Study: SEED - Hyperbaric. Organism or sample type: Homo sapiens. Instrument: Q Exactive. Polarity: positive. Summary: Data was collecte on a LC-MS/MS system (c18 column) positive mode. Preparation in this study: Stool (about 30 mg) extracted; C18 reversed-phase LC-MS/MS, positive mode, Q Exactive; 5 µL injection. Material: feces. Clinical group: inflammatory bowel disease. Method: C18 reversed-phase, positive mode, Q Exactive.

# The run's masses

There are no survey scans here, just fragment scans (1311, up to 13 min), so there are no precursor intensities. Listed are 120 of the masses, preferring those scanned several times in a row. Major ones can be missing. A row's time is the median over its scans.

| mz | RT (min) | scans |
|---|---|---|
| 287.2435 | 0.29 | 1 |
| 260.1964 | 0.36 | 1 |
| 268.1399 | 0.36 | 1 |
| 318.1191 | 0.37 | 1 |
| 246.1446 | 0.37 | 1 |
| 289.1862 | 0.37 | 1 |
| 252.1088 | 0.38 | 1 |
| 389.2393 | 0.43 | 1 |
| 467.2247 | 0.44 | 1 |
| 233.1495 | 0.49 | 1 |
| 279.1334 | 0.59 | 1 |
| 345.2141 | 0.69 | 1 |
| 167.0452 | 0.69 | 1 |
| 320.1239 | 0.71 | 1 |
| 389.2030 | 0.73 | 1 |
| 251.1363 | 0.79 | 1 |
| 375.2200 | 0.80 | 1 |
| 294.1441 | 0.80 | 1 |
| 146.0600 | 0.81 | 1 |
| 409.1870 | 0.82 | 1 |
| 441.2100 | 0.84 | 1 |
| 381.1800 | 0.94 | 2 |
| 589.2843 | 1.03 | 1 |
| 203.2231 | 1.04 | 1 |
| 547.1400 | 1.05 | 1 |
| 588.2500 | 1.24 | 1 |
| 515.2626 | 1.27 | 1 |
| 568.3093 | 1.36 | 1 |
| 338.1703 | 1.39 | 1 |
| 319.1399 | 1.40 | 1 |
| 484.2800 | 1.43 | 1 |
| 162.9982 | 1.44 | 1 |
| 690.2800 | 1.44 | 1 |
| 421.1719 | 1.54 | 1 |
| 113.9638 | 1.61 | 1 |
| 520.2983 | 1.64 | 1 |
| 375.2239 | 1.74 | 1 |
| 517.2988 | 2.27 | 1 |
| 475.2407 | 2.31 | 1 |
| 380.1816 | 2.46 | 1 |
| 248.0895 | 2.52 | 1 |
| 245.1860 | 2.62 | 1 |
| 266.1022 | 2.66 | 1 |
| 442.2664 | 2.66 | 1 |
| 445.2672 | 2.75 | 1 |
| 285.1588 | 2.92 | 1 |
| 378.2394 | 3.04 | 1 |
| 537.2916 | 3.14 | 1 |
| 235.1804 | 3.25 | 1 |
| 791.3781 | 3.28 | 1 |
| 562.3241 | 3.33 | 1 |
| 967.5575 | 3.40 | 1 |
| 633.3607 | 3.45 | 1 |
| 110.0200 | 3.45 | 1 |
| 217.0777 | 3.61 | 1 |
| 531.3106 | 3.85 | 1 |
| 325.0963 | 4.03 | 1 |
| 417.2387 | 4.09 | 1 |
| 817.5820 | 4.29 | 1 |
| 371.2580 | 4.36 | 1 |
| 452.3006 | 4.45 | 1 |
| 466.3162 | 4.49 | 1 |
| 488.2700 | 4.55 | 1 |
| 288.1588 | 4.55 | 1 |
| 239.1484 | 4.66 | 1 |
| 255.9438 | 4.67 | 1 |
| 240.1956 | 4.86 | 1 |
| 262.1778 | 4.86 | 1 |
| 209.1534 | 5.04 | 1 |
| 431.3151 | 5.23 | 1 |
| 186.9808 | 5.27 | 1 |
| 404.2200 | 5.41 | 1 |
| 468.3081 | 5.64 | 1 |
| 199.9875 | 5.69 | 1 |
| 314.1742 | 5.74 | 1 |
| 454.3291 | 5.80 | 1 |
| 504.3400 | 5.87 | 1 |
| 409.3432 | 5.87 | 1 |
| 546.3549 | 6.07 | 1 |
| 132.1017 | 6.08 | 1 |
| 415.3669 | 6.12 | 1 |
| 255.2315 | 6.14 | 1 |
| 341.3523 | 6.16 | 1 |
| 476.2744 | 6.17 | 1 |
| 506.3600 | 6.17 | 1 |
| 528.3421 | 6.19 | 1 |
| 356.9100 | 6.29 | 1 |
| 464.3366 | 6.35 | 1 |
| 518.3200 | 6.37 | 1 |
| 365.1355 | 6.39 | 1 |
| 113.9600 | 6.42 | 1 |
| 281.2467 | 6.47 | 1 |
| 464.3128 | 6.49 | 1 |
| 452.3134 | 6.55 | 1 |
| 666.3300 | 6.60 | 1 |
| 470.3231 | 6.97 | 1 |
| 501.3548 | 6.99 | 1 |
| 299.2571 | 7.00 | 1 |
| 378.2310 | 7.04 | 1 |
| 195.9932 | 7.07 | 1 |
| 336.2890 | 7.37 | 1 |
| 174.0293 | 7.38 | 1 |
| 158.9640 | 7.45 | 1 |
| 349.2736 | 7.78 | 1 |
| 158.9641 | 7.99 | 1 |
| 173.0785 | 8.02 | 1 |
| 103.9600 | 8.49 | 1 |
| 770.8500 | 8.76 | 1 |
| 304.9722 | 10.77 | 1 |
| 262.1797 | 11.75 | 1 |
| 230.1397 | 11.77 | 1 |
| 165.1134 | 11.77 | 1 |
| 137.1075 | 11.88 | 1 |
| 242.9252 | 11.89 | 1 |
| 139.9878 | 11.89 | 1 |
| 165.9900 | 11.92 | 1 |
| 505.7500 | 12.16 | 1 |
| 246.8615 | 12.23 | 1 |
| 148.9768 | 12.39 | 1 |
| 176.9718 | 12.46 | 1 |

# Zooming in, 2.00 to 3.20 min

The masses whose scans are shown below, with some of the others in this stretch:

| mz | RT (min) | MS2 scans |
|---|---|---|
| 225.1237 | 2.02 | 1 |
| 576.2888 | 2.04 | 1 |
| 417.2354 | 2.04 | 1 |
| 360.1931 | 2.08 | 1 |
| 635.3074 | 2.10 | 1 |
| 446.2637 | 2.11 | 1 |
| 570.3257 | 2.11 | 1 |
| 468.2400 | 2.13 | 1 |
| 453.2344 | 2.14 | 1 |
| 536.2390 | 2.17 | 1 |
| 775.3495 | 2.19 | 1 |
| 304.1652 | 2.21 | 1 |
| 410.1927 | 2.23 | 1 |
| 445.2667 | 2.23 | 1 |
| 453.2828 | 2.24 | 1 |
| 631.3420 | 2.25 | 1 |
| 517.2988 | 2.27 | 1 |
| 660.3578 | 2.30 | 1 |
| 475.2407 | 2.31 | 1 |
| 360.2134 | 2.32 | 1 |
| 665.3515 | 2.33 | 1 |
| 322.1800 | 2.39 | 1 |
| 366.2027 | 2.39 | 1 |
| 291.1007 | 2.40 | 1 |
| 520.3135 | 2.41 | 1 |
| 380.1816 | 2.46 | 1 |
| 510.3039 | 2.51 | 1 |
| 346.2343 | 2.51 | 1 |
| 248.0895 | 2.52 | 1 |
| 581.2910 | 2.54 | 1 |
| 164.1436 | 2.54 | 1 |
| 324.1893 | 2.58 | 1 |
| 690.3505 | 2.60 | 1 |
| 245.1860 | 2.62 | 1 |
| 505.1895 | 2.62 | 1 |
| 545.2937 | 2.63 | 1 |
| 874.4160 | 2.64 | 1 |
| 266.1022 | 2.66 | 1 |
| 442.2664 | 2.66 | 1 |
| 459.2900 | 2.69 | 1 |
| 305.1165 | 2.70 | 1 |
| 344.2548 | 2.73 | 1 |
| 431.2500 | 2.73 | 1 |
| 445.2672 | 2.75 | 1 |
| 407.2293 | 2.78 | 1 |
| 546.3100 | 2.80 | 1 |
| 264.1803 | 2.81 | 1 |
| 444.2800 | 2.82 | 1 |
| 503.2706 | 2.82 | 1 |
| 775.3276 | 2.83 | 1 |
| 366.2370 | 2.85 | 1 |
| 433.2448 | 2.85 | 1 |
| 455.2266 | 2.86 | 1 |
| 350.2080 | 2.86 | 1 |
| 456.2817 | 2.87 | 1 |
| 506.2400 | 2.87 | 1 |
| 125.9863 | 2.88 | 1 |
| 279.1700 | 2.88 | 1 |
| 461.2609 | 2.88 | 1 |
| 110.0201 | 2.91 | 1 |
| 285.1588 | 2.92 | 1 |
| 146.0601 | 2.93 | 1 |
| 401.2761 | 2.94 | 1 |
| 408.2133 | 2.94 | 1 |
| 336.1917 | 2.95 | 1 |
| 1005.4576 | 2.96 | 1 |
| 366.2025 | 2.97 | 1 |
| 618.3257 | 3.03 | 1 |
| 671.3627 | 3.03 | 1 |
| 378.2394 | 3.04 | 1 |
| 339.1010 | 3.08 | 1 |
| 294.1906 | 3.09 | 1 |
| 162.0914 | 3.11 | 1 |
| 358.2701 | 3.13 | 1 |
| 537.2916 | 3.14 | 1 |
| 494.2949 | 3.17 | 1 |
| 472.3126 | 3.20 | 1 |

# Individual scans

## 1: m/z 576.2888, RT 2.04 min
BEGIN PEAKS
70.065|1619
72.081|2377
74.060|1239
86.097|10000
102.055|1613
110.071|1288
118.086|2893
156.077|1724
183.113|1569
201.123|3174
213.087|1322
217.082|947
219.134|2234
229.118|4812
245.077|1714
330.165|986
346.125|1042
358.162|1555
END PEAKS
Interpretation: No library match. Formula: undetermined. Fragments with one fitting formula: 156.077 C6H10N3O2+, 118.086 C5H12NO2+, 86.097 C5H12N+, 72.081 C4H10N+, 70.065 C4H8N+. Commonly read as 86.097 (leucine or isoleucine immonium), 70.065 (proline immonium), though other structures fit.

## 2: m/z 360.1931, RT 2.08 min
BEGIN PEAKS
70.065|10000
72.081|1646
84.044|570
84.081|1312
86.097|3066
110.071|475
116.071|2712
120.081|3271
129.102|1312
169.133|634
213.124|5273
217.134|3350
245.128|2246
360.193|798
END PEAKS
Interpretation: Fragment formulas: 217.134 C13H17N2O+, 213.124 C10H17N2O3+, 70.065 C4H8N+. Likely Phe-Pro-Pro, NC(Cc1ccccc1)C(=O)N1CCCC1C(=O)N1CCCC1C(=O)O or a close isomer (C19H25N3O4, [M+H]+). Estimated probability 0.74. Class: Polypeptides.

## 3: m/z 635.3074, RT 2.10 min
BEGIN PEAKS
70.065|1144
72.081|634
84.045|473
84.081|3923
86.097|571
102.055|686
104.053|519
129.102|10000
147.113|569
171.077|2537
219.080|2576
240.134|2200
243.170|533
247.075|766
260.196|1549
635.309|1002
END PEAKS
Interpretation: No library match. Formula: undetermined. Fragments with one fitting formula: 171.077 C7H11N2O3+, 129.102 C6H13N2O+, 102.055 C4H8NO2+, 84.081 C5H10N+, 70.065 C4H8N+. Commonly read as 84.081 (lysine or pipecolate immonium), though other structures fit.

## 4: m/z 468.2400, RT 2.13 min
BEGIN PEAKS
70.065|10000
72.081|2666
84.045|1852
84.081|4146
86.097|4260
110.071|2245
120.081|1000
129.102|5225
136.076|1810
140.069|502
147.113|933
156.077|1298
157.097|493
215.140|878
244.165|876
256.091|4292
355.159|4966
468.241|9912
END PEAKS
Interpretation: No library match. Formula: undetermined. Fragments with one fitting formula: 129.102 C6H13N2O+, 86.097 C5H12N+, 84.081 C5H10N+, 72.081 C4H10N+, 70.065 C4H8N+. Commonly read as 86.097 (leucine or isoleucine immonium), 84.081 (lysine or pipecolate immonium), 70.065 (proline immonium), though other structures fit.

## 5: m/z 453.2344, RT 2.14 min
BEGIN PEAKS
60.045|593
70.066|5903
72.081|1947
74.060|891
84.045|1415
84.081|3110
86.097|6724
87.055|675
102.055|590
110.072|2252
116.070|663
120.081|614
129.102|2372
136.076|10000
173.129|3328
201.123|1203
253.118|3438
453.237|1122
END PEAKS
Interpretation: Ion C21H33N4O7+, likely [M+H]+ of C21H32N4O7; structure open. Estimated probability 0.85. Class: Polypeptides. This scan alone may not settle the call.

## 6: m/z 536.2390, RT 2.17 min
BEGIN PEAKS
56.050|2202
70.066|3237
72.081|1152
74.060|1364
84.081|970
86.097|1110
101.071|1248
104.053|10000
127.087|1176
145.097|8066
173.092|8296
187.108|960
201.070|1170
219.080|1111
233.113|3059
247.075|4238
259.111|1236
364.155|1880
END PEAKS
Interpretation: Best ion formula, uncertain: C21H38N5O9S+. Estimated probability 0.50.

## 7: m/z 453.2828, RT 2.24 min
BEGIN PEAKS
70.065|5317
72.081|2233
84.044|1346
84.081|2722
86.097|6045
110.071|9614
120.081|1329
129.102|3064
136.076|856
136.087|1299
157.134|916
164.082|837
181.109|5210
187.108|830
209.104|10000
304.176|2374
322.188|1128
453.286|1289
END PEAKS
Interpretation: Ion C21H37N6O5+, likely [M+H]+ of C21H36N6O5; structure open. Estimated probability 0.89. Class: Polypeptides.

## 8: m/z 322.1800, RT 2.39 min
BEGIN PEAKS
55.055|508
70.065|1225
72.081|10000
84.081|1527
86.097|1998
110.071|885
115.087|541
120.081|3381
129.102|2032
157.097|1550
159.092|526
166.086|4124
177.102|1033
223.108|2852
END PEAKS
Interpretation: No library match. Ranked ion formulas (unconfirmed): C21H24NO2+, score 0.56. The first would be C21H23NO2 as [M+H]+. Fragments with one fitting formula: 120.081 C8H10N+, 86.097 C5H12N+, 72.081 C4H10N+. Commonly read as 120.081 (phenylalanine immonium), 86.097 (leucine or isoleucine immonium), though other structures fit.

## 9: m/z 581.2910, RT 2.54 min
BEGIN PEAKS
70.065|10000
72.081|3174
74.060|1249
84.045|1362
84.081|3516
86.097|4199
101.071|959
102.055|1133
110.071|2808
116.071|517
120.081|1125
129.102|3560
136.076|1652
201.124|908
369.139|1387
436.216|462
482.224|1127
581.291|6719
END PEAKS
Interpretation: Ion C24H42N6NaO9+, likely [M+Na]+ of C24H42N6O9; structure open. Estimated probability 0.87. Class: Polypeptides. This ion alone may not settle the call.

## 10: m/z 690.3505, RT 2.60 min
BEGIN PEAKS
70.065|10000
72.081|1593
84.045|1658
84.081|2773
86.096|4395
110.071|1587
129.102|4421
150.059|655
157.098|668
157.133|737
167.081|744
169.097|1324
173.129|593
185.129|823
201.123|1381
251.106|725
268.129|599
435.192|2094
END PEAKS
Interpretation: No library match. Formula: undetermined. Fragments with one fitting formula: 129.102 C6H13N2O+, 86.096 C5H12N+, 84.081 C5H10N+, 84.045 C4H6NO+, 70.065 C4H8N+. Commonly read as 86.096 (leucine or isoleucine immonium), 84.081 (lysine or pipecolate immonium), 84.045 (glutamate or glutamine fragment), though other structures fit.

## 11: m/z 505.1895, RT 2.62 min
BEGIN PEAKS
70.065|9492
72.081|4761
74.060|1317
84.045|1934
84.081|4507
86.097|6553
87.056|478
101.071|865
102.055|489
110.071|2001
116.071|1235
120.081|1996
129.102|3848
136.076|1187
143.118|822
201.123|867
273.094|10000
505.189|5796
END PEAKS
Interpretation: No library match. Formula: undetermined. Fragments with one fitting formula: 129.102 C6H13N2O+, 86.097 C5H12N+, 84.081 C5H10N+, 72.081 C4H10N+, 70.065 C4H8N+. Commonly read as 86.097 (leucine or isoleucine immonium), 84.081 (lysine or pipecolate immonium), 70.065 (proline immonium), though other structures fit.

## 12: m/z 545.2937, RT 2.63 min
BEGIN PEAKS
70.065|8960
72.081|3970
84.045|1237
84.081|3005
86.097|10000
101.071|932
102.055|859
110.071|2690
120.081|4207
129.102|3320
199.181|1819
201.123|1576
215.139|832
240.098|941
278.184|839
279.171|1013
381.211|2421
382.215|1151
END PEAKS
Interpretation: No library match. Ranked ion formulas (unconfirmed): C23H41N6O9+, score 0.10. Fragments with one fitting formula: 129.102 C6H13N2O+, 120.081 C8H10N+, 86.097 C5H12N+, 72.081 C4H10N+, 70.065 C4H8N+. Commonly read as 120.081 (phenylalanine immonium), 86.097 (leucine or isoleucine immonium), 70.065 (proline immonium), though other structures fit.

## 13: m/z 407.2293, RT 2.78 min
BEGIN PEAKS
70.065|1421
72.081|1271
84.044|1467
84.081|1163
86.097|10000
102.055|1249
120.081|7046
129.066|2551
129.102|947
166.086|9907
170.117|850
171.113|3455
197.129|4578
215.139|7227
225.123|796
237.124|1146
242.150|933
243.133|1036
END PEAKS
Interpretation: Fragments: 215.139 C10H19N2O3+, 166.086 C9H12NO2+, 86.097 C5H12N+. [M+H]+ of C20H30N4O5; a weak lead is Gln-Ile-Phe, CCC(C)C(NC(=O)C(N)CCC(N)=O)C(=O)NC(Cc1ccccc1)C(=O)O or something close to it. Estimated probability 0.52. Class: Polypeptides.
Ranked candidates for C20H30N4O5 [M+H]+: Gln-Ile-Phe, CCC(C)C(NC(=O)C(N)CCC(N)=O)C(=O)NC(Cc1ccccc1)C(=O)O (0.25); Gln-Leu-Phe, CC(C)CC(NC(=O)C(N)CCC(N)=O)C(=O)NC(Cc1ccccc1)C(=O)O (0.08); none of these (0.67)

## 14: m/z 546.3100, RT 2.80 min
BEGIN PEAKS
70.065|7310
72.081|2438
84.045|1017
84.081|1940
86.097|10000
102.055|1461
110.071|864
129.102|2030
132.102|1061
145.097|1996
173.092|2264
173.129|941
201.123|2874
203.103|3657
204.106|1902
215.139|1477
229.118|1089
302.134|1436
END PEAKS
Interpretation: Fragments: 203.103 C8H15N2O4+, 86.097 C5H12N+, 70.065 C4H8N+. Best ion formula, uncertain: C24H44N5O9+. Estimated probability 0.55.

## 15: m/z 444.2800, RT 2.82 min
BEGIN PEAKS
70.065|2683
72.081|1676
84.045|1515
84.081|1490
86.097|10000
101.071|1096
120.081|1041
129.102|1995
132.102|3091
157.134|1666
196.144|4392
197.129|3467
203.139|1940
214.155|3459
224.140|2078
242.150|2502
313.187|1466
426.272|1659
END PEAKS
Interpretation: Fragments: 214.155 C10H20N3O2+, 197.129 C10H17N2O2+, 196.144 C10H18N3O+, 132.102 C6H14NO2+, 86.097 C5H12N+, 70.065 C4H8N+. Best ion formula, uncertain: C20H38N5O6+. Estimated probability 0.69.

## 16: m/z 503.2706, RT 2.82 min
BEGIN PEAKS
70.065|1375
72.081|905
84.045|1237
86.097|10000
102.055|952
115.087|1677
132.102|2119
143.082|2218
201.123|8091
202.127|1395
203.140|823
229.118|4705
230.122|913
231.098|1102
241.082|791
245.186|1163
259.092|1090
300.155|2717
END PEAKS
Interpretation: Best ion formula, uncertain: C22H39N4O9+. Estimated probability 0.80.
Ranked candidates for C22H38N4O9 [M+H]+: CC(C)CC(N)C(=O)NC(CCC(=O)O)C(=O)NC(CCC(=O)O)C(=O)NC(CC(C)C)C(=O)O (0.23); CC(=O)NC(C(=O)NC(CC(=O)O)C(=O)NC(CC(C)C)C(=O)NC(CC(C)C)C(=O)O)C(C)O (in silico) (0.03); none of these (0.74)

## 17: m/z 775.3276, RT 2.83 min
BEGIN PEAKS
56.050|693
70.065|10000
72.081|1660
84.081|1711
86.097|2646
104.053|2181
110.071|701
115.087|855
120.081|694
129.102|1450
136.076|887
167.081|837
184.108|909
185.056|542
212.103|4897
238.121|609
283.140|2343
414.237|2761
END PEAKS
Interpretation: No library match. Formula: undetermined. Fragments with one fitting formula: 129.102 C6H13N2O+, 86.097 C5H12N+, 84.081 C5H10N+, 72.081 C4H10N+, 70.065 C4H8N+. Commonly read as 86.097 (leucine or isoleucine immonium), 84.081 (lysine or pipecolate immonium), 70.065 (proline immonium), though other structures fit.

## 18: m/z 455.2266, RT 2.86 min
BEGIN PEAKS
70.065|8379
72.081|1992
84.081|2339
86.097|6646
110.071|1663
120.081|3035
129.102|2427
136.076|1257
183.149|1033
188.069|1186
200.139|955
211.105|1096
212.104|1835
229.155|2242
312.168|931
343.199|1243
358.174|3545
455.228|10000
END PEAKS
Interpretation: Ion C22H32N4NaO5+, likely [M+Na]+ of C22H32N4O5; structure open. Estimated probability 0.85.

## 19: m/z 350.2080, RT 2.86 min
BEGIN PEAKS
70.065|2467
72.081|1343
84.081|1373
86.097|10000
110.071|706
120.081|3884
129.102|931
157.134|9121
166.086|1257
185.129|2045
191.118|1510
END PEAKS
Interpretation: Ion C18H28N3O4+, likely [M+H]+ of C18H27N3O4; structure open. Estimated probability 0.99. Class: Polypeptides.
Ranked candidates for C18H27N3O4 [M+H]+: Ala-Ile-Phe, CCC(C)C(NC(=O)C(C)N)C(=O)NC(Cc1ccccc1)C(=O)O (0.08); Leu-Ala-Phe, CC(C)CC(N)C(=O)NC(C)C(=O)NC(Cc1ccccc1)C(=O)O (0.05); none of these (0.87)

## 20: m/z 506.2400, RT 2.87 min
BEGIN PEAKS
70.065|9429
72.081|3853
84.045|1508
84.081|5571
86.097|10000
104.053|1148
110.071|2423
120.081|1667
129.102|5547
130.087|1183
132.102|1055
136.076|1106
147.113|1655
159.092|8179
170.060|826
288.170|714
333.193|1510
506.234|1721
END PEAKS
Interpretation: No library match. Ranked ion formulas (unconfirmed): C27H32N5O5+, score 0.09. Fragments with one fitting formula: 159.092 C10H11N2+, 129.102 C6H13N2O+, 86.097 C5H12N+, 84.081 C5H10N+, 70.065 C4H8N+. Commonly read as 159.092 (tryptophan immonium), 86.097 (leucine or isoleucine immonium), 84.081 (lysine or pipecolate immonium), though other structures fit.

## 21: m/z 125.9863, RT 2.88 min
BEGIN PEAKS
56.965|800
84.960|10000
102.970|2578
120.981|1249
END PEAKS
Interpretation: Probably not a sample metabolite as such: calcium adduct ion, CaC3H4NO2+. Estimated probability 0.65.

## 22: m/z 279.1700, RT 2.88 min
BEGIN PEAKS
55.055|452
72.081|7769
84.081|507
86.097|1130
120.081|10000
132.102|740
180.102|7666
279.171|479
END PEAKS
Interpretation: Fragments: 180.102 C10H14NO2+, 120.081 C8H10N+, 86.097 C5H12N+, 72.081 C4H10N+. [M+H]+ of C15H22N2O3; a weak lead is COC(=O)C(Cc1ccccc1)NC(=O)C(N)C(C)C or something close to it. Estimated probability 0.59. Class: Carboxylic acids and derivatives.

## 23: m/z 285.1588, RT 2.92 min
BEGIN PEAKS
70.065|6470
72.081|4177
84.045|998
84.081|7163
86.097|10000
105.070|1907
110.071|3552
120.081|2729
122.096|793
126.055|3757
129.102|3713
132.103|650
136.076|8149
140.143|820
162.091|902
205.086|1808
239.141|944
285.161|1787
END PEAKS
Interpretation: Best ion formula, uncertain: C17H21N2O2+. This scan alone may not settle the call. Estimated probability 0.63.
Ranked candidates for C17H20N2O2 [M+H]+: 2-amino-N-[2-(4-hydroxyphenyl)ethyl]-3-phenylpropanamide, NC(Cc1ccccc1)C(=O)NCCc1ccc(O)cc1 (0.33); none of these (0.67)

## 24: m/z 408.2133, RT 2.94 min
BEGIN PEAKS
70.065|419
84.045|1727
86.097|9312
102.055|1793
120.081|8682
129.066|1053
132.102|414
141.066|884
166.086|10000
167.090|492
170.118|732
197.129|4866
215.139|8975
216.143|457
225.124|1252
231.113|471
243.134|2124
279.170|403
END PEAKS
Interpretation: [M+H]+ of C20H29N3O6; a weak lead is Glu-Ile-Phe, CCC(C)C(NC(=O)C(N)CCC(=O)O)C(=O)NC(Cc1ccccc1)C(=O)O or something close to it. Estimated probability 0.53. Class: Polypeptides.

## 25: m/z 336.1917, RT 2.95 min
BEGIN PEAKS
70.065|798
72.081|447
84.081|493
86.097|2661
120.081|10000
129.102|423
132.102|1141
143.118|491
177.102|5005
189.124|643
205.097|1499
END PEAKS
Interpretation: Assigned product ions: 205.097 C11H13N2O2+, 177.102 C10H13N2O+, 120.081 C8H10N+, 86.097 C5H12N+. [M+H]+ of C17H25N3O4; a weak lead is Gly-Leu-Phe, CC(C)CC(NC(=O)CN)C(=O)NC(Cc1ccccc1)C(=O)O or something close to it. Estimated probability 0.51.
Ranked candidates for C17H25N3O4 [M+H]+: Gly-Leu-Phe, CC(C)CC(NC(=O)CN)C(=O)NC(Cc1ccccc1)C(=O)O (0.29); Gly-Phe-Leu, CC(C)CC(NC(=O)C(Cc1ccccc1)NC(=O)CN)C(=O)O (0.05); Gly-Phe-Ile, CCC(C)C(NC(=O)C(Cc1ccccc1)NC(=O)CN)C(=O)O (0.05); Gly-Ile-Phe, CCC(C)C(NC(=O)CN)C(=O)NC(Cc1ccccc1)C(=O)O (0.05); none of these (0.56)

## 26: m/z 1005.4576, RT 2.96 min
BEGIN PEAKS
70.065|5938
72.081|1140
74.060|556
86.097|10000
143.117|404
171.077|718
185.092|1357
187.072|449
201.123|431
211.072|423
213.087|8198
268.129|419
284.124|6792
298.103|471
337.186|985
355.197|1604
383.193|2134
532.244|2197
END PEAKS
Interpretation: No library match. Formula: undetermined. Fragments with one fitting formula: 86.097 C5H12N+, 74.060 C3H8NO+, 72.081 C4H10N+, 70.065 C4H8N+. Commonly read as 86.097 (leucine or isoleucine immonium), 70.065 (proline immonium), though other structures fit.

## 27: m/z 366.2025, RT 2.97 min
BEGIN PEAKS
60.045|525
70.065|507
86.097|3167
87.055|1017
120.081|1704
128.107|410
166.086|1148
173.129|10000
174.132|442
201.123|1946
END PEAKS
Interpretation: [M+H]+ of C18H27N3O5; a weak lead is Ser-Leu-Phe, CC(C)CC(NC(=O)C(N)CO)C(=O)NC(Cc1ccccc1)C(=O)O or something close to it. Estimated probability 0.53. Class: Polypeptides.
Ranked candidates for C18H27N3O5 [M+H]+: Ser-Leu-Phe, CC(C)CC(NC(=O)C(N)CO)C(=O)NC(Cc1ccccc1)C(=O)O (0.26); Ser-Ile-Phe, CCC(C)C(NC(=O)C(N)CO)C(=O)NC(Cc1ccccc1)C(=O)O (0.07); none of these (0.67)

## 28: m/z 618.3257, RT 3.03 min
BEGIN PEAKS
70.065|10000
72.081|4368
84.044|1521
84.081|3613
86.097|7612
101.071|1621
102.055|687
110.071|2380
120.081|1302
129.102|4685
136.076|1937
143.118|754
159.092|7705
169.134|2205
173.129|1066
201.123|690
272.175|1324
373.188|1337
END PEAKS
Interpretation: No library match. Formula: undetermined. Fragments with one fitting formula: 159.092 C10H11N2+, 129.102 C6H13N2O+, 86.097 C5H12N+, 72.081 C4H10N+, 70.065 C4H8N+. Commonly read as 159.092 (tryptophan immonium), 86.097 (leucine or isoleucine immonium), 70.065 (proline immonium), though other structures fit.

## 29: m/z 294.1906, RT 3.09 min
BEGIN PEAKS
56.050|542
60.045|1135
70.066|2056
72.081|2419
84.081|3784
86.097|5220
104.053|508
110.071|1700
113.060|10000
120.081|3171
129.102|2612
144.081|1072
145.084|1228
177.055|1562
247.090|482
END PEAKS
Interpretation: Best ion formula, uncertain: C13H28NO6+. This spectrum alone may not be enough to confirm it. Estimated probability 0.65.

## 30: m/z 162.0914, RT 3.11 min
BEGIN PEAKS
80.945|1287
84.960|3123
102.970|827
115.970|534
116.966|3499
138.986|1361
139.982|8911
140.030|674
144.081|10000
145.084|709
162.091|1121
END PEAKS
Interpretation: Best ion formula, uncertain: C10H12NO+. This ion alone may not settle the call. Some main peaks are unassigned, so the spectrum may be mixed.

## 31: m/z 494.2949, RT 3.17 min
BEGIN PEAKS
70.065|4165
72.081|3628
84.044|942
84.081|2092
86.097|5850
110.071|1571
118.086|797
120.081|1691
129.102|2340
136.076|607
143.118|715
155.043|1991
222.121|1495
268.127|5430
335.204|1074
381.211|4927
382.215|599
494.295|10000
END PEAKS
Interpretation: Ion C22H41N5NaO6+, likely [M+Na]+ of C22H41N5O6; structure open. This ion alone may not settle the call. Estimated probability 0.82.

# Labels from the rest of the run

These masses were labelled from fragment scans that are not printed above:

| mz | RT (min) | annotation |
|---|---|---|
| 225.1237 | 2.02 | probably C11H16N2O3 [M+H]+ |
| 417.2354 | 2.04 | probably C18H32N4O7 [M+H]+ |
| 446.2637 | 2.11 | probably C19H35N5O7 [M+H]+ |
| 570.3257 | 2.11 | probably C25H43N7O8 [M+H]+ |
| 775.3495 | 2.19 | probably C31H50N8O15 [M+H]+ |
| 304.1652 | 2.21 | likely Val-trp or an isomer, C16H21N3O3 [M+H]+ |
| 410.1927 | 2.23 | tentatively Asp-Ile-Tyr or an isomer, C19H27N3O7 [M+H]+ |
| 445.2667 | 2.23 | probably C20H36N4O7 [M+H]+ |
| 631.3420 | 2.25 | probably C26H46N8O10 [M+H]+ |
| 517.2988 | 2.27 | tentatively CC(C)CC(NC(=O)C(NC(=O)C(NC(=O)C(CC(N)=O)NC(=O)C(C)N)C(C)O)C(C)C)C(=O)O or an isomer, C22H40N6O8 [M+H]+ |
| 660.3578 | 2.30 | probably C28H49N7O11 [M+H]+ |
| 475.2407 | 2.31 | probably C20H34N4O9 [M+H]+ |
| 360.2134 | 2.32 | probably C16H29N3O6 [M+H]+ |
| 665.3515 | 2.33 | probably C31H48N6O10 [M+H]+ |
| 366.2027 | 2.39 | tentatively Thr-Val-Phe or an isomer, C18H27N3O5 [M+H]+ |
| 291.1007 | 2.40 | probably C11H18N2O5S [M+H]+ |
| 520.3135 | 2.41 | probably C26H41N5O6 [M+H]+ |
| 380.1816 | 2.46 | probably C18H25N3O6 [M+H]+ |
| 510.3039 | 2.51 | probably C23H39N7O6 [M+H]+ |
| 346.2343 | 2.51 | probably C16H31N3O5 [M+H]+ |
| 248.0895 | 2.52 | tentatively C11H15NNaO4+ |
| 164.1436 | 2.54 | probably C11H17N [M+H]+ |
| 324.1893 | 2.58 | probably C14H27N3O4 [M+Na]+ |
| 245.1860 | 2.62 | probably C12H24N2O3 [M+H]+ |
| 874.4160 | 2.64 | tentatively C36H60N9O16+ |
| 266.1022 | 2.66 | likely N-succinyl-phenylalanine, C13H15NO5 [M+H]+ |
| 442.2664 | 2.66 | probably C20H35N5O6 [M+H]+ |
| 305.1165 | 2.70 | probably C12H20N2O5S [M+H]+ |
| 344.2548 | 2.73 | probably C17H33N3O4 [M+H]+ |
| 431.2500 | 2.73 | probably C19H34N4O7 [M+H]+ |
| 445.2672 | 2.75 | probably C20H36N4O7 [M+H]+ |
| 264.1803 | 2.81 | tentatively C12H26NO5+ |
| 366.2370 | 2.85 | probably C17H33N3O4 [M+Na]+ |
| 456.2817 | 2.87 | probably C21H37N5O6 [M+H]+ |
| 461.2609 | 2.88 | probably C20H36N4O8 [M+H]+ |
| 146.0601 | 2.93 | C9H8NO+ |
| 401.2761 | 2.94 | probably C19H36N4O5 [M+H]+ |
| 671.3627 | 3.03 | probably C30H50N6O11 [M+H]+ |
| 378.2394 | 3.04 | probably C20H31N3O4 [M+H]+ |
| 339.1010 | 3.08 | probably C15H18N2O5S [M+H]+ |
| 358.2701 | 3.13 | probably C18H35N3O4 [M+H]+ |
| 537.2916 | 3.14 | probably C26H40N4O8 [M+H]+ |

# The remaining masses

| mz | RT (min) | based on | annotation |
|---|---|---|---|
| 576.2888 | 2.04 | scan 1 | not assigned |
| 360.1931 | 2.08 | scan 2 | likely Phe-Pro-Pro or an isomer, C19H25N3O4 [M+H]+ |
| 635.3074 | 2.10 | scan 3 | not assigned |
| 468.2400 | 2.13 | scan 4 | not assigned |
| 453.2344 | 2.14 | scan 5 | probably C21H32N4O7 [M+H]+ |
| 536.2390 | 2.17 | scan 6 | tentatively C21H38N5O9S+ |
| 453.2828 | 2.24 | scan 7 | probably C21H36N6O5 [M+H]+ |
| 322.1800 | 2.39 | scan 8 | not assigned |
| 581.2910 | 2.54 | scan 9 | probably C24H42N6O9 [M+Na]+ |
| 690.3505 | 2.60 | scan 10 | not assigned |
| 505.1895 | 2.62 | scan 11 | not assigned |
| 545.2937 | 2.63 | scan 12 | not assigned |
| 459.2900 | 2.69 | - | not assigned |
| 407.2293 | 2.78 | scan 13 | tentatively Gln-Ile-Phe or an isomer, C20H30N4O5 [M+H]+ |
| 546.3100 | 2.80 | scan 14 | tentatively C24H44N5O9+ |
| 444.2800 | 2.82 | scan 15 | tentatively C20H38N5O6+ |
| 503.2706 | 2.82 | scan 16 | tentatively C22H39N4O9+ |
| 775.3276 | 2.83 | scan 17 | not assigned |
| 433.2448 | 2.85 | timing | probably [M+H]+ of the molecule that gives 455.2266 (C22H32N4O5) |
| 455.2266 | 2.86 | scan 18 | probably C22H32N4O5 [M+Na]+ |
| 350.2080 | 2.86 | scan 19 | probably C18H27N3O4 [M+H]+ |
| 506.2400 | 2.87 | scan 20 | not assigned |
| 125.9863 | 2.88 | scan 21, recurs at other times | probably a calcium adduct ion (perhaps background, or a peak's tail) |
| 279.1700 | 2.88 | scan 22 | tentatively COC(=O)C(Cc1ccccc1)NC(=O)C(N)C(C)C or an isomer, C15H22N2O3 [M+H]+ |
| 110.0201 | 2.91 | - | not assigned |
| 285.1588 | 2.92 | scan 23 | tentatively C17H21N2O2+ |
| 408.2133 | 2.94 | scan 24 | tentatively Glu-Ile-Phe or an isomer, C20H29N3O6 [M+H]+ |
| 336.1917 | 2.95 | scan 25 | tentatively Gly-Leu-Phe or an isomer, C17H25N3O4 [M+H]+ |
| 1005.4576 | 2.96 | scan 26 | not assigned |
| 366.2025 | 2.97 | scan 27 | tentatively Ser-Leu-Phe or an isomer, C18H27N3O5 [M+H]+ |
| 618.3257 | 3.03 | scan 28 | not assigned |
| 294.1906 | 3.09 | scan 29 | tentatively C13H28NO6+ |
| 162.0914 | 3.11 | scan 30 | tentatively C10H12NO+ (the spectrum may be mixed) |
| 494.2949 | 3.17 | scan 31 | probably C22H41N5O6 [M+Na]+ |
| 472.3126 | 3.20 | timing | probably [M+H]+ of the molecule that gives 494.2949 (C22H41N5O6) |

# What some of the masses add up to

- At 2.86 min, 2 masses probably come from one molecule, C22H32N4O5: 455.2266 [M+Na]+ and 433.2448 [M+H]+.
- At 3.17 min, 2 masses probably come from one molecule, C22H41N5O6: 494.2949 [M+Na]+ and 472.3126 [M+H]+.